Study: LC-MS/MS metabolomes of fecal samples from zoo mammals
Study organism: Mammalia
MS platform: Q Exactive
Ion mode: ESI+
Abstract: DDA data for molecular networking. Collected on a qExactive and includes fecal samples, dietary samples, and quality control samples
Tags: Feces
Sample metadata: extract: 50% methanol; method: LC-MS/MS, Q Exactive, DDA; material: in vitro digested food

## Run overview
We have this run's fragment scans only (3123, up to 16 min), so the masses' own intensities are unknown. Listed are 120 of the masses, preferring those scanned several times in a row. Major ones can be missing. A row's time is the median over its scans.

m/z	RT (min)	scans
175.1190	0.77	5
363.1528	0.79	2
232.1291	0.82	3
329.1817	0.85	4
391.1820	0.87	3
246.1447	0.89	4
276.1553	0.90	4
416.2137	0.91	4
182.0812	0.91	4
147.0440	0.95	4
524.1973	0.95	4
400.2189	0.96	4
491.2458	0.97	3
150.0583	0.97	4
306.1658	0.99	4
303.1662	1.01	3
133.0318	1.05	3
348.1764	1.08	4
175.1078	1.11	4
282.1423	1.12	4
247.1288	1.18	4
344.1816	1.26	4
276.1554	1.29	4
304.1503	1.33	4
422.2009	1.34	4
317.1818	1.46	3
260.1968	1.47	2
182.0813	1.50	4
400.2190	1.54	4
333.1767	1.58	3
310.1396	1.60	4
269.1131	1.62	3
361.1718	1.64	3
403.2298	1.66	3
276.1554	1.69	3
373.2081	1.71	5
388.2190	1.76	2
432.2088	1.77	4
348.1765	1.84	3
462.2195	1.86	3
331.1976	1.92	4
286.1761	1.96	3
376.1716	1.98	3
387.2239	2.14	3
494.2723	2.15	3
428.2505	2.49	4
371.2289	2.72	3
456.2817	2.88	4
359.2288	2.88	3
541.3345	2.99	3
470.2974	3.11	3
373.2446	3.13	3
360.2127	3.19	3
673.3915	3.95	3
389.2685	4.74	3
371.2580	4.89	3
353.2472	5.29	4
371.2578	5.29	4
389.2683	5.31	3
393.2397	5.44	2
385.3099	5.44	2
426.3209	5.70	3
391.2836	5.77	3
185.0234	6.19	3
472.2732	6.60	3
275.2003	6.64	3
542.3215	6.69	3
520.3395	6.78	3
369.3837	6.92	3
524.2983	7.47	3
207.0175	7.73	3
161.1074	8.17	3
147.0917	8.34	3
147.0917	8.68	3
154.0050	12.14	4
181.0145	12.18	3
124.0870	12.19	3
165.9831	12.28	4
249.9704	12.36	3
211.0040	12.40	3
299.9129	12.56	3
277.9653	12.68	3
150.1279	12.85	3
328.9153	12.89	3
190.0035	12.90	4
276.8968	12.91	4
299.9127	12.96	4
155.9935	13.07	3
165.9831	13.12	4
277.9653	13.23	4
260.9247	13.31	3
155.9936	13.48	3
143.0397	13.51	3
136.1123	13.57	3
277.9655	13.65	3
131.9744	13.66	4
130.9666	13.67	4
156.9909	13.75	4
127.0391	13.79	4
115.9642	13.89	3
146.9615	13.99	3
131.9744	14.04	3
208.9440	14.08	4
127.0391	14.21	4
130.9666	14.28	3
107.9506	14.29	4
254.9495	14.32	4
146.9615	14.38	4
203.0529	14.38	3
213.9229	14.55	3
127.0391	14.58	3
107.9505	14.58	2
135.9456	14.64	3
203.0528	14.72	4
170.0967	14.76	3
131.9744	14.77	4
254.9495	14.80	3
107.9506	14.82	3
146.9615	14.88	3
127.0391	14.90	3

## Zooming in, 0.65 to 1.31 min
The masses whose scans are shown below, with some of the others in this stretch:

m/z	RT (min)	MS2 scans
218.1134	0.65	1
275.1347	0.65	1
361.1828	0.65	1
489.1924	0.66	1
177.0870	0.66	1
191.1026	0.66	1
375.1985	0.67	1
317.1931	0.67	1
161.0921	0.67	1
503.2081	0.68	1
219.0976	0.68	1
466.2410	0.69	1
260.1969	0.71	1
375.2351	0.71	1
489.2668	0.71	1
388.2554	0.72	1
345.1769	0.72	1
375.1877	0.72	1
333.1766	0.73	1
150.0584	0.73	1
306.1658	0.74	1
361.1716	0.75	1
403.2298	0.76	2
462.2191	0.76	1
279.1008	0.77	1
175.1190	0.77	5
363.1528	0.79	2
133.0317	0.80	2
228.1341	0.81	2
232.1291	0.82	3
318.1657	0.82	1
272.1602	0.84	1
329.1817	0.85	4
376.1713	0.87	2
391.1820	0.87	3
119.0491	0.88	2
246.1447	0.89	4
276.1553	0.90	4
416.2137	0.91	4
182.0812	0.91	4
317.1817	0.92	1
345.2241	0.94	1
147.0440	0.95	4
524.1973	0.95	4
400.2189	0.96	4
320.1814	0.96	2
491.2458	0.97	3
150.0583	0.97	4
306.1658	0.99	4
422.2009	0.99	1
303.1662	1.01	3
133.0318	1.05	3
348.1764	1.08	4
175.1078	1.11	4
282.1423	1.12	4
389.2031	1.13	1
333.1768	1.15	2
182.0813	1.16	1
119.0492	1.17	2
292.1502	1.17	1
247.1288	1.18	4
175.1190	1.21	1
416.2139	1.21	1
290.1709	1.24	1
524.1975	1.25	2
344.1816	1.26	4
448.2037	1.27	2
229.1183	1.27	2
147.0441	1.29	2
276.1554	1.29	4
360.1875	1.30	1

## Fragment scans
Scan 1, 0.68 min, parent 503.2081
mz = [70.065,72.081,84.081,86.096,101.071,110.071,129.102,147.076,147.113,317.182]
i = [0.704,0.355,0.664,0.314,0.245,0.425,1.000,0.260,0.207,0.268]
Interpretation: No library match. No confident formula. Fragments with one fitting formula: 147.113 C6H15N2O2+, 147.076 C5H11N2O3+, 129.102 C6H13N2O+, 110.071 C5H8N3+, 101.071 C4H9N2O+, 86.096 C5H12N+, 84.081 C5H10N+, 72.081 C4H10N+, 70.065 C4H8N+. Possible markers: 110.071 (histidine immonium), 86.096 (leucine or isoleucine immonium), 84.081 (lysine or pipecolate immonium).

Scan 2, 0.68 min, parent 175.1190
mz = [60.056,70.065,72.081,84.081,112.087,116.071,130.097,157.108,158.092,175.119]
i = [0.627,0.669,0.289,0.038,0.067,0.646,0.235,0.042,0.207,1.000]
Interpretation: Arginine, C6H14N4O2, [M+H]+, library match (level 2). SMILES N=C(N)NCCCC(N)C(=O)O. Compound class: Organic acids and derivatives > Carboxylic acids and derivatives.
Peak assignments:
70.065 C4H8N+
72.081 C4H10N+
112.087 C5H10N3+
116.071 C5H10NO2+ (*CCCC(N)C(=O)O)
130.097 C5H12N3O+
157.108 C6H13N4O+
158.092 C6H12N3O2+
175.119 C6H15N4O2+ precursor

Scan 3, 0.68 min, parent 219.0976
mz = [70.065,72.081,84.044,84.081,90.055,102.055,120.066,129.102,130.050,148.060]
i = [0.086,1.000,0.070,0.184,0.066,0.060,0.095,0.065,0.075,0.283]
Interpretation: Likely formula C8H14N2O5 ([M+H]+, ion C8H15N2O5+). Class: Carboxylic acids and derivatives.
Chance of each structure for C8H14N2O5 [M+H]+:
47% Alanine glutamate, CC(N)C(=O)NC(CCC(=O)O)C(=O)O
53% something else
Peak assignments:
70.065 C4H8N+
72.081 C4H10N+
84.044 C4H6NO+
84.081 C5H10N+
90.055 C3H8NO2+
102.055 C4H8NO2+
120.066 C4H10NO3+
129.102 C6H13N2O+
130.050 C5H8NO3+
148.060 C5H10NO4+

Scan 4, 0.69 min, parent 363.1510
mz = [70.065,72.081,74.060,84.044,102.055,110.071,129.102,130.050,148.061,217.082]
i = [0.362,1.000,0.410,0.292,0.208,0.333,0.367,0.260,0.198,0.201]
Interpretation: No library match. Tentative formulas, best first: C13H23N4O8+ 0.80. The first would be C13H22N4O8 as [M+H]+. Assuming C13H23N4O8+: assigned ions: 217.082 C8H13N2O5+, 148.061 C5H10NO4+, 130.050 C5H8NO3+, 129.102 C6H13N2O+, 110.071 C5H8N3+, 102.055 C4H8NO2+, 84.044 C4H6NO+, 74.060 C3H8NO+, 72.081 C4H10N+, 70.065 C4H8N+.

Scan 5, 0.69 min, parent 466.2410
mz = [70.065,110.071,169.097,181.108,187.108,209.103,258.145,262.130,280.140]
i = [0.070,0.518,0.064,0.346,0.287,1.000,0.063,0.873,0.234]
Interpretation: Likely formula C20H31N7O6 ([M+H]+, ion C20H32N7O6+). Class: Polypeptides.
Chance of each structure for C20H31N7O6 [M+H]+:
20% CC(N)C(=O)NC(Cc1cnc[nH]1)C(=O)NC(C)C(=O)N1CCCC1C(=O)NC(C)C(=O)O (in silico)
80% something else
Peak assignments:
70.065 C4H8N+
110.071 C5H8N3+
169.097 C8H13N2O2+
181.108 C8H13N4O+
187.108 C8H15N2O3+
209.103 C9H13N4O2+
258.145 C11H20N3O4+
262.130 C12H16N5O2+
280.140 C12H18N5O3+

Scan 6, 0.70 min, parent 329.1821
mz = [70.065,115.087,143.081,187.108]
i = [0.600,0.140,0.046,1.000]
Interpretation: [M+H]+ of C14H24N4O5; a weak lead is CC(N)C(=O)NC(C)C(=O)N1CCCC1C(=O)NC(C)C(=O)O or something close to it. Class: Polypeptides.
Chance of each structure for C14H24N4O5 [M+H]+:
49% CC(N)C(=O)NC(C)C(=O)N1CCCC1C(=O)NC(C)C(=O)O
51% something else
Peak assignments:
70.065 C4H8N+
115.087 C5H11N2O+
143.081 C6H11N2O2+
187.108 C8H15N2O3+

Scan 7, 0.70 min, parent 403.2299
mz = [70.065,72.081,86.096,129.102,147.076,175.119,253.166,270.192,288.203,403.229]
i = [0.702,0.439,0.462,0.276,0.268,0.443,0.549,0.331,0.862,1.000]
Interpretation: Likely formula C16H30N6O6 ([M+H]+, ion C16H31N6O6+).
Chance of each structure for C16H30N6O6 [M+H]+:
21% Asp-Ile-Arg, CCC(C)C(NC(=O)C(N)CC(=O)O)C(=O)NC(CCCN=C(N)N)C(=O)O
14% aspartylleucylarginine, CC(C)CC(NC(=O)C(N)CC(=O)O)C(=O)NC(CCCN=C(N)N)C(=O)O
5% leucylaspartylarginine, CC(C)CC(N)C(=O)NC(CC(=O)O)C(=O)NC(CCCN=C(N)N)C(=O)O
4% Asp-Arg-Ile, CCC(C)C(NC(=O)C(CCCN=C(N)N)NC(=O)C(N)CC(=O)O)C(=O)O
3% Arg-Ile-Asp, CCC(C)C(NC(=O)C(N)CCCN=C(N)N)C(=O)NC(CC(=O)O)C(=O)O
53% something else
Peak assignments:
70.065 C4H8N+
72.081 C4H10N+
86.096 C5H12N+
129.102 C6H13N2O+
147.076 C5H11N2O3+
175.119 C6H15N4O2+
253.166 C12H21N4O2+
270.192 C12H24N5O2+
288.203 C12H26N5O3+
403.229 C16H31N6O6+ precursor

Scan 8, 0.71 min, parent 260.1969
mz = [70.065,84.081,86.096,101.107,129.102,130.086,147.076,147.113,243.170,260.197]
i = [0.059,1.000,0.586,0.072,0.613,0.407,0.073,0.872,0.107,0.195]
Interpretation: [M+H]+ of C12H25N3O3: H-Lys-Leu-OH, CC(C)CC(NC(=O)C(N)CCCCN)C(=O)O, or an isomer much like it. Class: Carboxylic acids and derivatives.
Chance of each structure for C12H25N3O3 [M+H]+:
28% H-Lys-Leu-OH, CC(C)CC(NC(=O)C(N)CCCCN)C(=O)O
4% Lysyl-Isoleucine, CCC(C)C(NC(=O)C(N)CCCCN)C(=O)O
68% something else
Peak assignments:
70.065 C4H8N+
84.081 C5H10N+
86.096 C5H12N+
101.107 C5H13N2+
129.102 C6H13N2O+
130.086 C6H12NO2+
147.076 C5H11N2O3+
147.113 C6H15N2O2+
243.170 C12H23N2O3+
260.197 C12H26N3O3+ precursor

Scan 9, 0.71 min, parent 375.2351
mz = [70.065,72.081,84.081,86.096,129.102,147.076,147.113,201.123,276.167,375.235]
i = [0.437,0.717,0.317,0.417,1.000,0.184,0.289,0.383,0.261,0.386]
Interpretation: Likely formula C15H30N6O5 ([M+H]+, ion C15H31N6O5+). Class: Polypeptides.
Peak assignments:
70.065 C4H8N+
72.081 C4H10N+
84.081 C5H10N+
86.096 C5H12N+
129.102 C6H13N2O+
147.076 C5H11N2O3+
147.113 C6H15N2O2+
201.123 C9H17N2O3+
276.167 C10H22N5O4+
375.235 C15H31N6O5+ precursor

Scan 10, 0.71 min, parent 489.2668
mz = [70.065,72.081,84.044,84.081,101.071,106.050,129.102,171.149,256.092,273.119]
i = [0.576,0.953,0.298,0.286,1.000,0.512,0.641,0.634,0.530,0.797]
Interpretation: Likely formula C20H36N6O8 ([M+H]+, ion C20H37N6O8+). Class: Carboxylic acids and derivatives. This scan alone may not settle the call.
Chance of each structure for C20H36N6O8 [M+H]+:
15% CC(NC(=O)C(NC(=O)C(N)C(C)C)C(C)C)C(=O)NC(CC(N)=O)C(=O)NC(CO)C(=O)O (in silico)
85% something else
Peak assignments:
70.065 C4H8N+
72.081 C4H10N+
84.044 C4H6NO+
84.081 C5H10N+
101.071 C4H9N2O+
106.050 C3H8NO3+
129.102 C6H13N2O+
171.149 C9H19N2O+
256.092 C10H14N3O5+
273.119 C10H17N4O5+

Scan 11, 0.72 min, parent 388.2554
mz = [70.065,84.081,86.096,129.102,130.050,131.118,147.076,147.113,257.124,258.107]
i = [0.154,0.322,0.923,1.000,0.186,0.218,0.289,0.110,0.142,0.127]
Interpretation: Likely formula C17H33N5O5 ([M+H]+, ion C17H34N5O5+). Class: Polypeptides.
Chance of each structure for C17H33N5O5 [M+H]+:
16% glutaminylisoleucyllysine, CCC(C)C(NC(=O)C(N)CCC(N)=O)C(=O)NC(CCCCN)C(=O)O
14% glutaminylleucyllysine, CC(C)CC(NC(=O)C(N)CCC(N)=O)C(=O)NC(CCCCN)C(=O)O
70% something else
Peak assignments:
70.065 C4H8N+
84.081 C5H10N+
86.096 C5H12N+
129.102 C6H13N2O+
130.050 C5H8NO3+
131.118 C6H15N2O+
147.076 C5H11N2O3+
147.113 C6H15N2O2+
257.124 C10H17N4O4+
258.107 C10H16N3O5+

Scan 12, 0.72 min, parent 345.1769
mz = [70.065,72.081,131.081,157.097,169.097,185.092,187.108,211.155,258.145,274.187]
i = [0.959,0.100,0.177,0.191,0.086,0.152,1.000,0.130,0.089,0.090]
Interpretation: Likely formula C14H24N4O6 ([M+H]+, ion C14H25N4O6+). Class: Polypeptides.
Chance of each structure for C14H24N4O6 [M+H]+:
13% CC(NC(=O)C1CCCN1C(=O)C(NC(=O)CN)C(C)O)C(=O)O (in silico)
5% CC(NC(=O)C1CCCN1C(=O)C(C)NC(=O)C(N)CO)C(=O)O (in silico)
3% CC(N)C(=O)NC(CO)C(=O)N1CCCC1C(=O)NC(C)C(=O)O (in silico)
79% something else
Peak assignments:
70.065 C4H8N+
72.081 C4H10N+
131.081 C5H11N2O2+
157.097 C7H13N2O2+
169.097 C8H13N2O2+
185.092 C8H13N2O3+
187.108 C8H15N2O3+
211.155 C10H19N4O+
258.145 C11H20N3O4+

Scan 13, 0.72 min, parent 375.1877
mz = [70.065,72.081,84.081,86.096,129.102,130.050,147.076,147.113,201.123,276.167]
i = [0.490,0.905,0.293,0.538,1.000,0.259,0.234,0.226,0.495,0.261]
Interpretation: Likely formula C15H26N4O7 ([M+H]+, ion C15H27N4O7+). Class: Polypeptides.
Peak assignments:
70.065 C4H8N+
72.081 C4H10N+
84.081 C5H10N+
86.096 C5H12N+
129.102 C6H13N2O+
130.050 C5H8NO3+
147.076 C5H11N2O3+
147.113 C6H15N2O2+
201.123 C9H17N2O3+

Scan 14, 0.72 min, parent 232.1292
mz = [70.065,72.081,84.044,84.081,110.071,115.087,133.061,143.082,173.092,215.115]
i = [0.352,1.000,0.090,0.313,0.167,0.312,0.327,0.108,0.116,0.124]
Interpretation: Likely formula C9H17N3O4 ([M+H]+, ion C9H18N3O4+). Class: Carboxylic acids and derivatives.
Peak assignments:
70.065 C4H8N+
72.081 C4H10N+
84.044 C4H6NO+
84.081 C5H10N+
110.071 C5H8N3+
115.087 C5H11N2O+
133.061 C4H9N2O3+
143.082 C6H11N2O2+
173.092 C7H13N2O3+

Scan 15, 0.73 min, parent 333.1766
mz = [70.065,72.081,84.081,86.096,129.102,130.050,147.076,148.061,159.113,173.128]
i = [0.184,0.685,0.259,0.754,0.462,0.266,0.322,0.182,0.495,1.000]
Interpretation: Likely formula C13H24N4O6 ([M+H]+, ion C13H25N4O6+).
Peak assignments:
70.065 C4H8N+
72.081 C4H10N+
84.081 C5H10N+
86.096 C5H12N+
129.102 C6H13N2O+
130.050 C5H8NO3+
147.076 C5H11N2O3+
148.061 C5H10NO4+
159.113 C7H15N2O2+
173.128 C8H17N2O2+

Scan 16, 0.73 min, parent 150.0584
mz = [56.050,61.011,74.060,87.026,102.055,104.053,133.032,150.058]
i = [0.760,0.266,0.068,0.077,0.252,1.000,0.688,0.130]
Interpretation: [M+H]+, C5H11NO2S, CSCCC(N)C(=O)O, Methionine [level 2]. Belongs to Carboxylic acids and derivatives.
Peak assignments:
56.050 C3H6N+
61.011 C2H5S+
74.060 C3H8NO+
87.026 C4H7S+
102.055 C4H8NO2+
104.053 C4H10NS+
133.032 C5H9O2S+
150.058 C5H12NO2S+ precursor

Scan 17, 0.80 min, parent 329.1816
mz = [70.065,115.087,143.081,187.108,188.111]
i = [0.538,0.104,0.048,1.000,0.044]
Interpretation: [M+H]+ of C14H24N4O5; a weak lead is CC(N)C(=O)NC(C)C(=O)N1CCCC1C(=O)NC(C)C(=O)O or something close to it.
Chance of each structure for C14H24N4O5 [M+H]+:
49% CC(N)C(=O)NC(C)C(=O)N1CCCC1C(=O)NC(C)C(=O)O
51% something else
Peak assignments:
70.065 C4H8N+
115.087 C5H11N2O+
143.081 C6H11N2O2+
187.108 C8H15N2O3+

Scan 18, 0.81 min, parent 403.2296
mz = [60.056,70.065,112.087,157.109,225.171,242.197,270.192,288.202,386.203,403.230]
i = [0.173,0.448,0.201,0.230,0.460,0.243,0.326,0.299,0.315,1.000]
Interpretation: [M+H]+ of C16H30N6O6; a weak lead is Arg-Ile-Asp, CCC(C)C(NC(=O)C(N)CCCN=C(N)N)C(=O)NC(CC(=O)O)C(=O)O or something close to it. Class: Polypeptides.
Chance of each structure for C16H30N6O6 [M+H]+:
10% Arg-Ile-Asp, CCC(C)C(NC(=O)C(N)CCCN=C(N)N)C(=O)NC(CC(=O)O)C(=O)O
9% Arg-Leu-Asp, CC(C)CC(NC(=O)C(N)CCCN=C(N)N)C(=O)NC(CC(=O)O)C(=O)O
81% something else
Peak assignments:
70.065 C4H8N+
112.087 C5H10N3+
157.109 C6H13N4O+
225.171 C11H21N4O+
242.197 C11H24N5O+
270.192 C12H24N5O2+
288.202 C12H26N5O3+
386.203 C16H28N5O6+
403.230 C16H31N6O6+ precursor

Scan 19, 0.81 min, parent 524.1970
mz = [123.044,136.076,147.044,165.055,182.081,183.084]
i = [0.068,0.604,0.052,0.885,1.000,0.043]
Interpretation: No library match. No confident formula. Fragments with one fitting formula: 136.076 C8H10NO+, 123.044 C7H7O2+. Possible markers: 136.076 (tyrosine immonium).

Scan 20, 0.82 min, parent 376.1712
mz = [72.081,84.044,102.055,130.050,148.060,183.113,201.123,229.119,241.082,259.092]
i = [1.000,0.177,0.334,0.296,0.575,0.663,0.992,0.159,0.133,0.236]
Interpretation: [M+H]+ of C15H25N3O8; a weak lead is Glu-Val-Glu, CC(C)C(NC(=O)C(N)CCC(=O)O)C(=O)NC(CCC(=O)O)C(=O)O or something close to it. Class: Polypeptides.
Peak assignments:
72.081 C4H10N+
84.044 C4H6NO+
102.055 C4H8NO2+
130.050 C5H8NO3+
148.060 C5H10NO4+
183.113 C9H15N2O2+
201.123 C9H17N2O3+
229.119 C10H17N2O4+
241.082 C10H13N2O5+
259.092 C10H15N2O6+

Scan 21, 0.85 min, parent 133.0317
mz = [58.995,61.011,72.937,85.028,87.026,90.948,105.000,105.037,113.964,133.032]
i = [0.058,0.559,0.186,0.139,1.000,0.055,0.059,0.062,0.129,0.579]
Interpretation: Appears at about the same time as scan 16, and the two masses fit one molecule, C5H11NO2S, as [M+H]+ there and [M+H-NH3]+ here. That would make the ion C5H9O2S+.
Chance of each structure for C5H8O2S [M+H]+:
44% 3-methylsulfanyloxolan-2-one, CSC1CCOC1=O
56% something else
Peak assignments:
58.995 C2H3S+
61.011 C2H5S+
85.028 C4H5O2+
87.026 C4H7S+
105.000 C3H5O2S+
105.037 C4H9OS+
133.032 C5H9O2S+ precursor

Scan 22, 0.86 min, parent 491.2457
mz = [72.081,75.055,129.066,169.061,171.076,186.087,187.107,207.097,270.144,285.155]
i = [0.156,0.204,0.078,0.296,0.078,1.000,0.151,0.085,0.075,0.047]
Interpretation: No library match. No confident formula. Fragments with one fitting formula: 171.076 C7H11N2O3+, 169.061 C7H9N2O3+, 129.066 C5H9N2O2+, 75.055 C2H7N2O+, 72.081 C4H10N+.

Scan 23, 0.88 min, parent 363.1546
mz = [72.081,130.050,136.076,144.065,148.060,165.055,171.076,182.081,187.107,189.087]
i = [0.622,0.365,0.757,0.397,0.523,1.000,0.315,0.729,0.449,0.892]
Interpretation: [2M+H]+ of C9H11NO3; best candidate, uncertain: Tyrosine, NC(Cc1ccc(O)cc1)C(=O)O. This ion alone may not settle the call.
Peak assignments:
72.081 C4H10N+
130.050 C5H8NO3+
136.076 C8H10NO+
144.065 C6H10NO3+
148.060 C5H10NO4+
165.055 C9H9O3+
171.076 C7H11N2O3+
182.081 C9H12NO3+
187.107 C8H15N2O3+
189.087 C7H13N2O4+

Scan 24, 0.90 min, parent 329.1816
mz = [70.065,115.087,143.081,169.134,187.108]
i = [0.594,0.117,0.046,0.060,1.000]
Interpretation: [M+H]+ of C14H24N4O5; a weak lead is CC(N)C(=O)NC(C)C(=O)N1CCCC1C(=O)NC(C)C(=O)O or something close to it.
Chance of each structure for C14H24N4O5 [M+H]+:
49% CC(N)C(=O)NC(C)C(=O)N1CCCC1C(=O)NC(C)C(=O)O
51% something else
Peak assignments:
70.065 C4H8N+
115.087 C5H11N2O+
143.081 C6H11N2O2+
169.134 C9H17N2O+
187.108 C8H15N2O3+

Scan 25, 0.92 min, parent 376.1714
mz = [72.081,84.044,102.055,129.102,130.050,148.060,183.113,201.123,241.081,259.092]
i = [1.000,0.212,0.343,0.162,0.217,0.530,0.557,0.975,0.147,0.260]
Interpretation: [M+H]+ of C15H25N3O8; a weak lead is Glu-Val-Glu, CC(C)C(NC(=O)C(N)CCC(=O)O)C(=O)NC(CCC(=O)O)C(=O)O or something close to it. Class: Polypeptides.
Peak assignments:
72.081 C4H10N+
84.044 C4H6NO+
102.055 C4H8NO2+
129.102 C6H13N2O+
130.050 C5H8NO3+
148.060 C5H10NO4+
183.113 C9H15N2O2+
201.123 C9H17N2O3+
241.081 C10H13N2O5+
259.092 C10H15N2O6+

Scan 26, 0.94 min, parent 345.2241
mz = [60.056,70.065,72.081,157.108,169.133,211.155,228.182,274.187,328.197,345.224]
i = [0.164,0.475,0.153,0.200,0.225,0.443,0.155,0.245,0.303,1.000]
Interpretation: [M+H]+ of C14H28N6O4; a weak lead is Arg-Val-Ala, CC(NC(=O)C(NC(=O)C(N)CCCN=C(N)N)C(C)C)C(=O)O or something close to it.
Chance of each structure for C14H28N6O4 [M+H]+:
35% Arg-Val-Ala, CC(NC(=O)C(NC(=O)C(N)CCCN=C(N)N)C(C)C)C(=O)O
65% something else
Peak assignments:
70.065 C4H8N+
72.081 C4H10N+
157.108 C6H13N4O+
169.133 C9H17N2O+
211.155 C10H19N4O+
228.182 C10H22N5O+
274.187 C11H24N5O3+
328.197 C14H26N5O4+
345.224 C14H29N6O4+ precursor

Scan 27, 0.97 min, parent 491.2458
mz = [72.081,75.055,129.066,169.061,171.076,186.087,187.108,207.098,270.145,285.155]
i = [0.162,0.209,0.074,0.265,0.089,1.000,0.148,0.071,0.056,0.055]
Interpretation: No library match. No confident formula. Fragments with one fitting formula: 171.076 C7H11N2O3+, 169.061 C7H9N2O3+, 129.066 C5H9N2O2+, 75.055 C2H7N2O+, 72.081 C4H10N+.

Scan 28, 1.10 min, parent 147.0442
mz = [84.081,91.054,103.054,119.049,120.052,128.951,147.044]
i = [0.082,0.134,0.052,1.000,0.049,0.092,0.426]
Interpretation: Ion formula C9H7O2+; adduct and structure open. Possibly formed in the source.
Peak assignments:
91.054 C7H7+
103.054 C8H7+
119.049 C8H7O+
147.044 C9H7O2+ precursor

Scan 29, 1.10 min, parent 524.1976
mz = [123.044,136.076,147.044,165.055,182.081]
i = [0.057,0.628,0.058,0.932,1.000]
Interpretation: The ion is best explained as C21H34NO14+.
Peak assignments:
123.044 C7H7O2+
147.044 C9H7O2+
165.055 C9H9O3+
182.081 C9H12NO3+

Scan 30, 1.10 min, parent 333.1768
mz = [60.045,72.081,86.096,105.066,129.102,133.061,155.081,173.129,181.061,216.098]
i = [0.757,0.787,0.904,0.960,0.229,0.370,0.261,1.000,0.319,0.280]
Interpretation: Likely formula C13H24N4O6 ([M+H]+, ion C13H25N4O6+).
Peak assignments:
60.045 C2H6NO+
72.081 C4H10N+
86.096 C5H12N+
105.066 C3H9N2O2+
129.102 C6H13N2O+
133.061 C4H9N2O3+
155.081 C7H11N2O2+
173.129 C8H17N2O2+
181.061 C8H9N2O3+
216.098 C8H14N3O4+

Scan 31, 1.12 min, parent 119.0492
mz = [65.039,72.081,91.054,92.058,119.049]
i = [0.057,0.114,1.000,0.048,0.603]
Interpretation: Ion formula C8H7O+; adduct and structure open. Possibly formed in the source.
Peak assignments:
65.039 C5H5+
91.054 C7H7+
119.049 C8H7O+ precursor

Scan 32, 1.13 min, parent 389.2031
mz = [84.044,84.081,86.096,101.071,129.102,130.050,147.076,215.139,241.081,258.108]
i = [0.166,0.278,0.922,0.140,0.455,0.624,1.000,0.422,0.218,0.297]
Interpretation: Likely formula C16H28N4O7 ([M+H]+, ion C16H29N4O7+).
Chance of each structure for C16H28N4O7 [M+H]+:
8% Leu-Glu-Gln, CC(C)CC(N)C(=O)NC(CCC(=O)O)C(=O)NC(CCC(N)=O)C(=O)O
6% Ile-Glu-Gln, CCC(C)C(N)C(=O)NC(CCC(=O)O)C(=O)NC(CCC(N)=O)C(=O)O
86% something else
Peak assignments:
84.044 C4H6NO+
84.081 C5H10N+
86.096 C5H12N+
101.071 C4H9N2O+
129.102 C6H13N2O+
130.050 C5H8NO3+
147.076 C5H11N2O3+
215.139 C10H19N2O3+
241.081 C10H13N2O5+
258.108 C10H16N3O5+

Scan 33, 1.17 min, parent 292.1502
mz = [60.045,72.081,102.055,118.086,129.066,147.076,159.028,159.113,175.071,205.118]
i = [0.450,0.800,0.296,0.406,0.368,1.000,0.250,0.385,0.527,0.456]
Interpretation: [M+H]+ of C11H21N3O6; a weak lead is Ser-Ser-Val, CC(C)C(NC(=O)C(CO)NC(=O)C(N)CO)C(=O)O or something close to it.
Chance of each structure for C11H21N3O6 [M+H]+:
39% Ser-Ser-Val, CC(C)C(NC(=O)C(CO)NC(=O)C(N)CO)C(=O)O
61% something else
Peak assignments:
60.045 C2H6NO+
72.081 C4H10N+
102.055 C4H8NO2+
118.086 C5H12NO2+
129.066 C5H9N2O2+
147.076 C5H11N2O3+
159.028 C6H7O5+
159.113 C7H15N2O2+
175.071 C6H11N2O4+
205.118 C8H17N2O4+

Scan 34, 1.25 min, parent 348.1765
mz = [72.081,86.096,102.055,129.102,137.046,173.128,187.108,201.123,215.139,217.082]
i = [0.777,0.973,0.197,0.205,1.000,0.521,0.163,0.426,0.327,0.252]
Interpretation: Likely formula C14H25N3O7 ([M+H]+, ion C14H26N3O7+). Class: Polypeptides.
Peak assignments:
72.081 C4H10N+
86.096 C5H12N+
102.055 C4H8NO2+
129.102 C6H13N2O+
173.128 C8H17N2O2+
187.108 C8H15N2O3+
201.123 C9H17N2O3+
215.139 C10H19N2O3+
217.082 C8H13N2O5+

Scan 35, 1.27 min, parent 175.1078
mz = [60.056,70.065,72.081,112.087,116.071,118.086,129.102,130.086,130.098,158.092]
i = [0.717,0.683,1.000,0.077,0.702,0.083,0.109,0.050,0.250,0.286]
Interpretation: Likely formula C7H14N2O3 ([M+H]+, ion C7H15N2O3+). Class: Carboxylic acids and derivatives.
Chance of each structure for C7H14N2O3 [M+H]+:
50% Gly-Val, CC(C)C(NC(=O)CN)C(=O)O
50% something else
Peak assignments:
70.065 C4H8N+
72.081 C4H10N+
116.071 C5H10NO2+
118.086 C5H12NO2+
129.102 C6H13N2O+
130.086 C6H12NO2+

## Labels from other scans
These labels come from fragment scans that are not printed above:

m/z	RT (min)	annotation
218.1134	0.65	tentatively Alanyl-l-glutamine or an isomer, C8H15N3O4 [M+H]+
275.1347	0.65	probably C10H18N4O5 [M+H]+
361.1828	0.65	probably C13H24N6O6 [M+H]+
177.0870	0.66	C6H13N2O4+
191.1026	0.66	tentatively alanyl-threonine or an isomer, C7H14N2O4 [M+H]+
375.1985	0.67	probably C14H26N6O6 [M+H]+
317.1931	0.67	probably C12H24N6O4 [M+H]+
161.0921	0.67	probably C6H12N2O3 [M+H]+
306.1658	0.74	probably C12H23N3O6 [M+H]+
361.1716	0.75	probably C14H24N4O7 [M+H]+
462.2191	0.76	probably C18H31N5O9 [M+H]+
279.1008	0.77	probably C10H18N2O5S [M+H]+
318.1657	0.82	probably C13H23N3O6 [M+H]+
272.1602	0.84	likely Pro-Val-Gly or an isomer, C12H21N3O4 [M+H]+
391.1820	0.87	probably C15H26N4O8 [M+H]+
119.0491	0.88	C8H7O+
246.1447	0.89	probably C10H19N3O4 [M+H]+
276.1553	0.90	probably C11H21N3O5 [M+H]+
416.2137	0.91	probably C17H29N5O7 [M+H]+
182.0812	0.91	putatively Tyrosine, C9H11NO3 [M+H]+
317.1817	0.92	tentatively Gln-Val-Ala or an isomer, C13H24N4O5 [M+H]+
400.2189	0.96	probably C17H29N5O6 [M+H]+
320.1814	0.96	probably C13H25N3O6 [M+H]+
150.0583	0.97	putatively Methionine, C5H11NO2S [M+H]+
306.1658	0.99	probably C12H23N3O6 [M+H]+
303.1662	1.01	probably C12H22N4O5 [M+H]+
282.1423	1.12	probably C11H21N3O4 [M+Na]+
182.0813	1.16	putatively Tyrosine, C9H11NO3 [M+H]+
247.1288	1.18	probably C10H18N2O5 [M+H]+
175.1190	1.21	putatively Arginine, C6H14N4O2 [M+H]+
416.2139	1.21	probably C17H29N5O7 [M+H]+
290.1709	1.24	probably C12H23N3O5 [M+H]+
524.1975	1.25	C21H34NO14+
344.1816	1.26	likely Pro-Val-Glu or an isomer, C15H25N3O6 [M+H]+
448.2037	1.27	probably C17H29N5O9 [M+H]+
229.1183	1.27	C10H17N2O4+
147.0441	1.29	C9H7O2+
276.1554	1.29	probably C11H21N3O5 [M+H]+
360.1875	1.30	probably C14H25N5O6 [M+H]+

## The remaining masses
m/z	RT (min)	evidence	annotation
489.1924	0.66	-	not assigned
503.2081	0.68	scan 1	not assigned
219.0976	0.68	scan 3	probably C8H14N2O5 [M+H]+
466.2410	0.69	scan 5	probably C20H31N7O6 [M+H]+
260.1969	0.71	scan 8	H-Lys-Leu-OH or an isomer, C12H25N3O3 [M+H]+
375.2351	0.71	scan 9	probably C15H30N6O5 [M+H]+
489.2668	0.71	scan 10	probably C20H36N6O8 [M+H]+
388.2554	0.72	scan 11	probably C17H33N5O5 [M+H]+
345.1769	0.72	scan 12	probably C14H24N4O6 [M+H]+
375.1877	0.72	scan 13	probably C15H26N4O7 [M+H]+
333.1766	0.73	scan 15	probably C13H24N4O6 [M+H]+
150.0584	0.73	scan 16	putatively Methionine, C5H11NO2S [M+H]+
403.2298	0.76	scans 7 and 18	tentatively Arg-Ile-Asp or an isomer, C16H30N6O6 [M+H]+
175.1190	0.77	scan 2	putatively Arginine, C6H14N4O2 [M+H]+
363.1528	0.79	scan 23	tentatively Tyrosine, C9H11NO3 [2M+H]+
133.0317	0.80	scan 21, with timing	probably [M+H-NH3]+ of the molecule that gives 150.0584 (putatively Methionine)
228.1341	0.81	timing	probably [M+H-H2O]+ of the molecule that gives 246.1447 (C10H19N3O4)
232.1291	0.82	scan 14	probably C9H17N3O4 [M+H]+
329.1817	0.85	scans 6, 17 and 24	tentatively CC(N)C(=O)NC(C)C(=O)N1CCCC1C(=O)NC(C)C(=O)O or an isomer, C14H24N4O5 [M+H]+
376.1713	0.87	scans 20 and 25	tentatively Glu-Val-Glu or an isomer, C15H25N3O8 [M+H]+
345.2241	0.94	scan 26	tentatively Arg-Val-Ala or an isomer, C14H28N6O4 [M+H]+
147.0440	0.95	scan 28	C9H7O2+
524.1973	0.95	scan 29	C21H34NO14+
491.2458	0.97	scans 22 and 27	not assigned
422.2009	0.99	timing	probably [M+Na]+ of the molecule that gives 400.2189 (C17H29N5O6)
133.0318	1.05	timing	probably [M+H-NH3]+ of the molecule that gives 150.0583 (putatively Methionine)
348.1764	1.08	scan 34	probably C14H25N3O7 [M+H]+
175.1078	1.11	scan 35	probably C7H14N2O3 [M+H]+
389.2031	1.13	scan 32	probably C16H28N4O7 [M+H]+
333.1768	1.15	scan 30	probably C13H24N4O6 [M+H]+
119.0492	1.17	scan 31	C8H7O+
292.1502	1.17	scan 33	tentatively Ser-Ser-Val or an isomer, C11H21N3O6 [M+H]+

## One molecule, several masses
- At 0.73 min, 2 masses probably come from one molecule, putatively Methionine (C5H11NO2S): 150.0584 [M+H]+ and 133.0317 [M+H-NH3]+.
- At 0.89 min, 2 masses probably come from one molecule, C10H19N3O4: 246.1447 [M+H]+ and 228.1341 [M+H-H2O]+.
- At 0.96 min, 2 masses probably come from one molecule, C17H29N5O6: 400.2189 [M+H]+ and 422.2009 [M+Na]+.
- At 0.97 min, 2 masses probably come from one molecule, putatively Methionine (C5H11NO2S): 150.0583 [M+H]+ and 133.0318 [M+H-NH3]+.